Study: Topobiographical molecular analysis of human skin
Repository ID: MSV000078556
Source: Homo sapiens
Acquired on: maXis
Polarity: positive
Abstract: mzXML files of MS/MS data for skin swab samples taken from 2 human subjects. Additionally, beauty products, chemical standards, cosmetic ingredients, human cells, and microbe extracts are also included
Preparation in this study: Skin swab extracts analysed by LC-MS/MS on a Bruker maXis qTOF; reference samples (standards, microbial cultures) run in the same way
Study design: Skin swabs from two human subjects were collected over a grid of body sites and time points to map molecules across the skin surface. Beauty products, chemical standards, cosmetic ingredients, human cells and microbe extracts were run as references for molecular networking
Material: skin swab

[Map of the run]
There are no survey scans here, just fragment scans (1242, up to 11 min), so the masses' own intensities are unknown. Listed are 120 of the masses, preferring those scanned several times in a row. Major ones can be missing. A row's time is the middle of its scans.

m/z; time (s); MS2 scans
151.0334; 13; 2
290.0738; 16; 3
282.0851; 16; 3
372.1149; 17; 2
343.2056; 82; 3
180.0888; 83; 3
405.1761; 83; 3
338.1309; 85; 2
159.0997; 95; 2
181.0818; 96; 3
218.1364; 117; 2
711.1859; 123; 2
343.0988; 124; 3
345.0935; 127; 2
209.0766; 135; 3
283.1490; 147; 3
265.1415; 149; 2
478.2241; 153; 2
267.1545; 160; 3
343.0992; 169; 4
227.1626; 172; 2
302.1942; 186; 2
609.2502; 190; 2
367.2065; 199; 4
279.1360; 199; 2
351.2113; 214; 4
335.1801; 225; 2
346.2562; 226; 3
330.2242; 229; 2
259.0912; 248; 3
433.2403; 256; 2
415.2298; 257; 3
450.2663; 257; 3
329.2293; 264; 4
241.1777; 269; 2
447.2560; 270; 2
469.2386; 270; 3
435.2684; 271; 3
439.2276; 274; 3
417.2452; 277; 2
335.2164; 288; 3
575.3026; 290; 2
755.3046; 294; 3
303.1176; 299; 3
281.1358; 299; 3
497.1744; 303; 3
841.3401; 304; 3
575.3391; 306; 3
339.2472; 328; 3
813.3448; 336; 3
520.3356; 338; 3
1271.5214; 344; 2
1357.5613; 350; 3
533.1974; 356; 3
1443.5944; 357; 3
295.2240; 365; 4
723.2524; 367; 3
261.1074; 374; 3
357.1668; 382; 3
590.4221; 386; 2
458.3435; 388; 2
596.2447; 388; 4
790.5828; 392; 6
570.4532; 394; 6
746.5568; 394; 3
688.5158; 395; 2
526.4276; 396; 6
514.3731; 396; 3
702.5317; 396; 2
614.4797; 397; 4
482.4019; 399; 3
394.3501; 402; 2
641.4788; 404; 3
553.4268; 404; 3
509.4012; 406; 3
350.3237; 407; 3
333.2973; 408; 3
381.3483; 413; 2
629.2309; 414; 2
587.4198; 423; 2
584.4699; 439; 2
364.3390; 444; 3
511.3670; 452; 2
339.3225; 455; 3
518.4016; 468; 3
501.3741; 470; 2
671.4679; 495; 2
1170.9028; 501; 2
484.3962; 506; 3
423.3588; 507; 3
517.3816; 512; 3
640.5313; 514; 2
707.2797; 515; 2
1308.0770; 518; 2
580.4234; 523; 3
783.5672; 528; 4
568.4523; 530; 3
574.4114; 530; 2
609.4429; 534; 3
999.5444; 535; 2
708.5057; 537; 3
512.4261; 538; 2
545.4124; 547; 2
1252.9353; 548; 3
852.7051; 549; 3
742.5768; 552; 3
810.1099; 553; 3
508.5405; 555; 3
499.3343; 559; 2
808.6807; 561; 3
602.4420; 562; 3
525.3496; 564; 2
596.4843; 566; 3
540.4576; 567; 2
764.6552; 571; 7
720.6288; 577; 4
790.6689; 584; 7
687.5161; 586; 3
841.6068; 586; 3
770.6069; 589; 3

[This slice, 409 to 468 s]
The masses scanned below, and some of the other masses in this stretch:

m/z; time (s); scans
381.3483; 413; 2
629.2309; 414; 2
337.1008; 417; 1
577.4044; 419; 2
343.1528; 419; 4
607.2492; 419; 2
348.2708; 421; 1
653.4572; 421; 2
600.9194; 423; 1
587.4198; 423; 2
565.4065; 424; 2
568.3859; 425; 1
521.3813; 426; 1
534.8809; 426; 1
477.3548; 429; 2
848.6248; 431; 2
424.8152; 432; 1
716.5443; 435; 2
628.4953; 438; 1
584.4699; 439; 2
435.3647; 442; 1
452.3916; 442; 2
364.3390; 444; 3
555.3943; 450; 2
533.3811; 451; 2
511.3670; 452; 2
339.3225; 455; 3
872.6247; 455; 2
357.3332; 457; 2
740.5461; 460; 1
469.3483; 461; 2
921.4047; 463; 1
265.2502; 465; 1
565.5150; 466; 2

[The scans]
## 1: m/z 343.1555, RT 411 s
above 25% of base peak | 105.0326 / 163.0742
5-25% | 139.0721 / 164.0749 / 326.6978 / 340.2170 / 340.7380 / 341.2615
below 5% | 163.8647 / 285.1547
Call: C20H23O5+; most likely C20H22O5 as [M+H]+. No structure assigned. A better scan would help confirm this.
Possible structures for C20H22O5 [M+H]+ (probability): Di(propylene glycol) dibenzoate, CC(COCC(C)OC(=O)c1ccccc1)OC(=O)c1ccccc1 (0.29) | 2-(2-benzoyloxypropoxy)propyl benzoate, CC(COC(=O)c1ccccc1)OCC(C)OC(=O)c1ccccc1 (0.17) | 3-(3-benzoyloxypropoxy)propyl benzoate, O=C(OCCCOCCCOC(=O)c1ccccc1)c1ccccc1 (0.09) | 3-(2-benzoyloxypropoxy)propyl benzoate, CC(COCCCOC(=O)c1ccccc1)OC(=O)c1ccccc1 (0.03) | none of these (0.42)
Assigned peaks: 105.0326: C7H5O+ | 163.0742: C10H11O2+

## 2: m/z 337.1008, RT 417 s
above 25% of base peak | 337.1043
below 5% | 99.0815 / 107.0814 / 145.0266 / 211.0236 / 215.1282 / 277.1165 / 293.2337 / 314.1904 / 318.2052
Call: Ion formula probably C18H18NaO5+. This ion alone may not settle the call.

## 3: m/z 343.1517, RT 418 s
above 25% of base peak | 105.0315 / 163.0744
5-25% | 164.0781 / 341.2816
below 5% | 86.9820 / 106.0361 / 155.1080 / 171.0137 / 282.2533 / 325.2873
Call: Tentatively Di(propylene glycol) dibenzoate, CC(COCC(C)OC(=O)c1ccccc1)OC(=O)c1ccccc1 or a related isomer (C20H22O5, [M+H]+). A better scan would help confirm this.
Possible structures for C20H22O5 [M+H]+ (probability): Di(propylene glycol) dibenzoate, CC(COCC(C)OC(=O)c1ccccc1)OC(=O)c1ccccc1 (0.33) | 2-(2-benzoyloxypropoxy)propyl benzoate, CC(COC(=O)c1ccccc1)OCC(C)OC(=O)c1ccccc1 (0.19) | 3-(3-benzoyloxypropoxy)propyl benzoate, O=C(OCCCOCCCOC(=O)c1ccccc1)c1ccccc1 (0.11) | 3-(2-benzoyloxypropoxy)propyl benzoate, CC(COCCCOC(=O)c1ccccc1)OC(=O)c1ccccc1 (0.03) | none of these (0.34)
Assigned peaks: 105.0315: C7H5O+ | 163.0744: C10H11O2+

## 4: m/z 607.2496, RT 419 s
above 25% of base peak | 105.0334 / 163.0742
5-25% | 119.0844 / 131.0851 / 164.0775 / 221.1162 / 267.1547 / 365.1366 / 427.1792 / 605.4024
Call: Ion formula probably C34H39O10+. This ion alone may not settle the call.
Assigned peaks: 105.0334: C7H5O+ | 119.0844: C9H11+ | 131.0851: C10H11+ | 163.0742: C10H11O2+ | 221.1162: C13H17O3+ | 267.1547: C15H23O4+ | 365.1366: C22H21O5+

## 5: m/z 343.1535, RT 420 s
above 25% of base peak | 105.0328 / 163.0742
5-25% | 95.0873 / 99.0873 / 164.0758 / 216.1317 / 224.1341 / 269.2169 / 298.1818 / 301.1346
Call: Tentatively Di(propylene glycol) dibenzoate, CC(COCC(C)OC(=O)c1ccccc1)OC(=O)c1ccccc1 or a related isomer (C20H22O5, [M+H]+).
Possible structures for C20H22O5 [M+H]+ (probability): Di(propylene glycol) dibenzoate, CC(COCC(C)OC(=O)c1ccccc1)OC(=O)c1ccccc1 (0.37) | 2-(2-benzoyloxypropoxy)propyl benzoate, CC(COC(=O)c1ccccc1)OCC(C)OC(=O)c1ccccc1 (0.21) | 3-(3-benzoyloxypropoxy)propyl benzoate, O=C(OCCCOCCCOC(=O)c1ccccc1)c1ccccc1 (0.12) | 3-(2-benzoyloxypropoxy)propyl benzoate, CC(COCCCOC(=O)c1ccccc1)OC(=O)c1ccccc1 (0.03) | none of these (0.27)
Assigned peaks: 105.0328: C7H5O+ | 163.0742: C10H11O2+

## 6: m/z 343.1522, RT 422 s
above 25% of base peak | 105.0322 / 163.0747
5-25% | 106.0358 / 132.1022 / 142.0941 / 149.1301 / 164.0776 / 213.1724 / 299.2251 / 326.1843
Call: Tentatively Di(propylene glycol) dibenzoate, CC(COCC(C)OC(=O)c1ccccc1)OC(=O)c1ccccc1 or a related isomer (C20H22O5, [M+H]+). A better scan would help confirm this.
Possible structures for C20H22O5 [M+H]+ (probability): Di(propylene glycol) dibenzoate, CC(COCC(C)OC(=O)c1ccccc1)OC(=O)c1ccccc1 (0.33) | 2-(2-benzoyloxypropoxy)propyl benzoate, CC(COC(=O)c1ccccc1)OCC(C)OC(=O)c1ccccc1 (0.19) | 3-(3-benzoyloxypropoxy)propyl benzoate, O=C(OCCCOCCCOC(=O)c1ccccc1)c1ccccc1 (0.11) | 3-(2-benzoyloxypropoxy)propyl benzoate, CC(COCCCOC(=O)c1ccccc1)OC(=O)c1ccccc1 (0.03) | none of these (0.34)
Assigned peaks: 105.0322: C7H5O+ | 149.1301: C11H17+ | 163.0747: C10H11O2+

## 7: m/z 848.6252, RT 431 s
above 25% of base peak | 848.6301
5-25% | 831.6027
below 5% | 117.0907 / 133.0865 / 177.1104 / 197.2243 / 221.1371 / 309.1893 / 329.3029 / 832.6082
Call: C42H90NO15+; most likely C42H86O15 as [M+NH4]+. No structure assigned. A better scan would help confirm this.
Possible structures for C42H86O15 [M+NH4]+ (probability): CCCCCCCCCCCCCCOCCOCCOCCOCCOCCOCCOCCOCCOCCOCCOCCOCCOCCOCCO (0.40) | none of these (0.60)
Assigned peaks: 117.0907: C6H13O2+ | 133.0865: C6H13O3+ | 177.1104: C8H17O4+ | 197.2243: C14H29+ | 221.1371: C10H21O5+ | 309.1893: C14H29O7+ | 329.3029: C20H41O3+ | 831.6027: C42H87O15+ | 848.6301: C42H90NO15+ (precursor)

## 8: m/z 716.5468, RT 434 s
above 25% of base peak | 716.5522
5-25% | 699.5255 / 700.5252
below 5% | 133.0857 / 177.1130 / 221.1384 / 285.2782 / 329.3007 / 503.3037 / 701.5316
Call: Tentatively CCCCCCCCCCCCCCOCCOCCOCCOCCOCCOCCOCCOCCOCCOCCOCCO or a related isomer (C36H74O12, [M+NH4]+).
Assigned peaks: 133.0857: C6H13O3+ | 221.1384: C10H21O5+ | 285.2782: C18H37O2+ | 329.3007: C20H41O3+ | 503.3037: C22H47O12+ | 699.5255: C36H75O12+ | 716.5522: C36H78NO12+ (precursor)

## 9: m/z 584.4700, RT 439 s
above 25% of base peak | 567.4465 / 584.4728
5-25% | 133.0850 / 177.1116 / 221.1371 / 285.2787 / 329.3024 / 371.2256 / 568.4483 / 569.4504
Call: Tentatively CCCCCCCCCCCCCCOCCOCCOCCOCCOCCOCCOCCOCCO or a related isomer (C30H62O9, [M+NH4]+). Class: Organooxygen compounds.
Assigned peaks: 133.0850: C6H13O3+ | 177.1116: C8H17O4+ | 221.1371: C10H21O5+ | 285.2787: C18H37O2+ | 371.2256: C16H35O9+ | 567.4465: C30H63O9+ | 584.4728: C30H66NO9+ (precursor)

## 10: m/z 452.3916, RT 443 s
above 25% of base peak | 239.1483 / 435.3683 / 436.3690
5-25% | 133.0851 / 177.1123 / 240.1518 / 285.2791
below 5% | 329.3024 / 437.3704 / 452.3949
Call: Tentatively CCCCCCCCCCCCCCOCCOCCOCCOCCOCCO or a related isomer (C24H50O6, [M+NH4]+).
Assigned peaks: 239.1483: C10H23O6+ | 435.3683: C24H51O6+ | 452.3949: C24H54NO6+ (precursor)

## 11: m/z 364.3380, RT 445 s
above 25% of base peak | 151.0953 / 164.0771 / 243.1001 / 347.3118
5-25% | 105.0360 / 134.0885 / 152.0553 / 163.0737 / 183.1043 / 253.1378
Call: Ion formula probably C20H46NO4+. A better scan would help confirm this. Much of the strong signal is not assigned to this ion.

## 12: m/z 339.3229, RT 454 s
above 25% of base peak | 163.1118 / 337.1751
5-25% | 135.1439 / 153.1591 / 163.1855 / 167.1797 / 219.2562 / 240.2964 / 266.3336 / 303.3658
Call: Ion formula probably C22H43O2+. A better scan would help confirm this. Much of the strong signal is not assigned to this ion.

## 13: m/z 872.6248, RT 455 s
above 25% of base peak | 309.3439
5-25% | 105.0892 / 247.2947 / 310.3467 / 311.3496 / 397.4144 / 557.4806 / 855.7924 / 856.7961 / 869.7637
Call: Ion formula probably C44H90NO15+. A better scan would help confirm this.

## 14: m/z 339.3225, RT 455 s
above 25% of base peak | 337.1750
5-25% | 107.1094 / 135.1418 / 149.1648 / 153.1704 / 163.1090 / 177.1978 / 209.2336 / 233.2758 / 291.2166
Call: Ion formula probably C22H43O2+. A better scan would help confirm this. Much of the strong signal is not assigned to this ion.

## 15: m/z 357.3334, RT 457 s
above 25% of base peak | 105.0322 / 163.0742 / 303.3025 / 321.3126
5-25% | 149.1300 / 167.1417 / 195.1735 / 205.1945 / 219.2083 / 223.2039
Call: C22H45O3+; most likely C22H44O3 as [M+H]+. No structure assigned.

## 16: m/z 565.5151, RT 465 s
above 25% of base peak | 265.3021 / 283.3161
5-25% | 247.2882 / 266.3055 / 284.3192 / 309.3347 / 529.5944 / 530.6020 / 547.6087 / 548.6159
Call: Ion formula probably C36H69O4+. A better scan would help confirm this. Much of the strong signal is not assigned to this ion.

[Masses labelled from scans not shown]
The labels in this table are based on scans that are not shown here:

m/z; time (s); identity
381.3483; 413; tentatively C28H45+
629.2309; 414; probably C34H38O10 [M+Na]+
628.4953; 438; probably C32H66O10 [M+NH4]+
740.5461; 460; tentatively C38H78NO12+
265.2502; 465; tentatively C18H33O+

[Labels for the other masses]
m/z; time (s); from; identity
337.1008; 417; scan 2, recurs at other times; tentatively C18H18NaO5+ (perhaps background, or a peak's tail)
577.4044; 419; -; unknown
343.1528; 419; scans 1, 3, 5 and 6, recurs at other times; tentatively Di(propylene glycol) dibenzoate or an isomer, C20H22O5 [M+H]+, usually a lab contaminant (perhaps background, or a peak's tail)
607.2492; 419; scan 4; tentatively C34H39O10+
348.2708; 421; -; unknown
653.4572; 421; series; probably an ethoxylated polymer, in a series 44.026 Da apart in neutral mass
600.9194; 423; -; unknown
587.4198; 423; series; probably an ethoxylated polymer, in a series 44.026 Da apart in neutral mass
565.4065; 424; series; probably an ethoxylated polymer, in a series 44.026 Da apart in neutral mass
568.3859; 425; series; probably an ethoxylated polymer, in a series 44.026 Da apart in neutral mass
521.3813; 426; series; probably an ethoxylated polymer, in a series 44.026 Da apart in neutral mass
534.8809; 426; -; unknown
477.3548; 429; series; probably an ethoxylated polymer, in a series 44.026 Da apart in neutral mass
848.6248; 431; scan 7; probably C42H86O15 [M+NH4]+
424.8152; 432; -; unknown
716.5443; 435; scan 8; tentatively CCCCCCCCCCCCCCOCCOCCOCCOCCOCCOCCOCCOCCOCCOCCOCCO or an isomer, C36H74O12 [M+NH4]+, usually a lab contaminant
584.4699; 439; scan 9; tentatively CCCCCCCCCCCCCCOCCOCCOCCOCCOCCOCCOCCOCCO or an isomer, C30H62O9 [M+NH4]+, usually a lab contaminant
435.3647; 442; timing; probably [M+H]+ of the molecule that gives 452.3916 (tentatively CCCCCCCCCCCCCCOCCOCCOCCOCCOCCO or an isomer), usually a lab contaminant
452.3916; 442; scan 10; tentatively CCCCCCCCCCCCCCOCCOCCOCCOCCOCCO or an isomer, C24H50O6 [M+NH4]+, usually a lab contaminant
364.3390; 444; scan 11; tentatively C20H46NO4+ (the spectrum may be mixed)
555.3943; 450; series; probably an ethoxylated polymer, in a series 44.026 Da apart in neutral mass
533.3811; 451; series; probably an ethoxylated polymer, in a series 44.026 Da apart in neutral mass
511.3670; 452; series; probably an ethoxylated polymer, in a series 44.026 Da apart in neutral mass
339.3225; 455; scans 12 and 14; tentatively C22H43O2+ (the spectrum may be mixed)
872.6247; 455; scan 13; tentatively C44H90NO15+
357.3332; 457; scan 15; probably C22H44O3 [M+H]+
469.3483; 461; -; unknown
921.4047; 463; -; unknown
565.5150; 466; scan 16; tentatively C36H69O4+ (the spectrum may be mixed)

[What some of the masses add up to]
- At 442 s, 2 masses probably come from one molecule, tentatively CCCCCCCCCCCCCCOCCOCCOCCOCCOCCO or an isomer (C24H50O6), usually a lab contaminant: 452.3916 [M+NH4]+ and 435.3647 [M+H]+.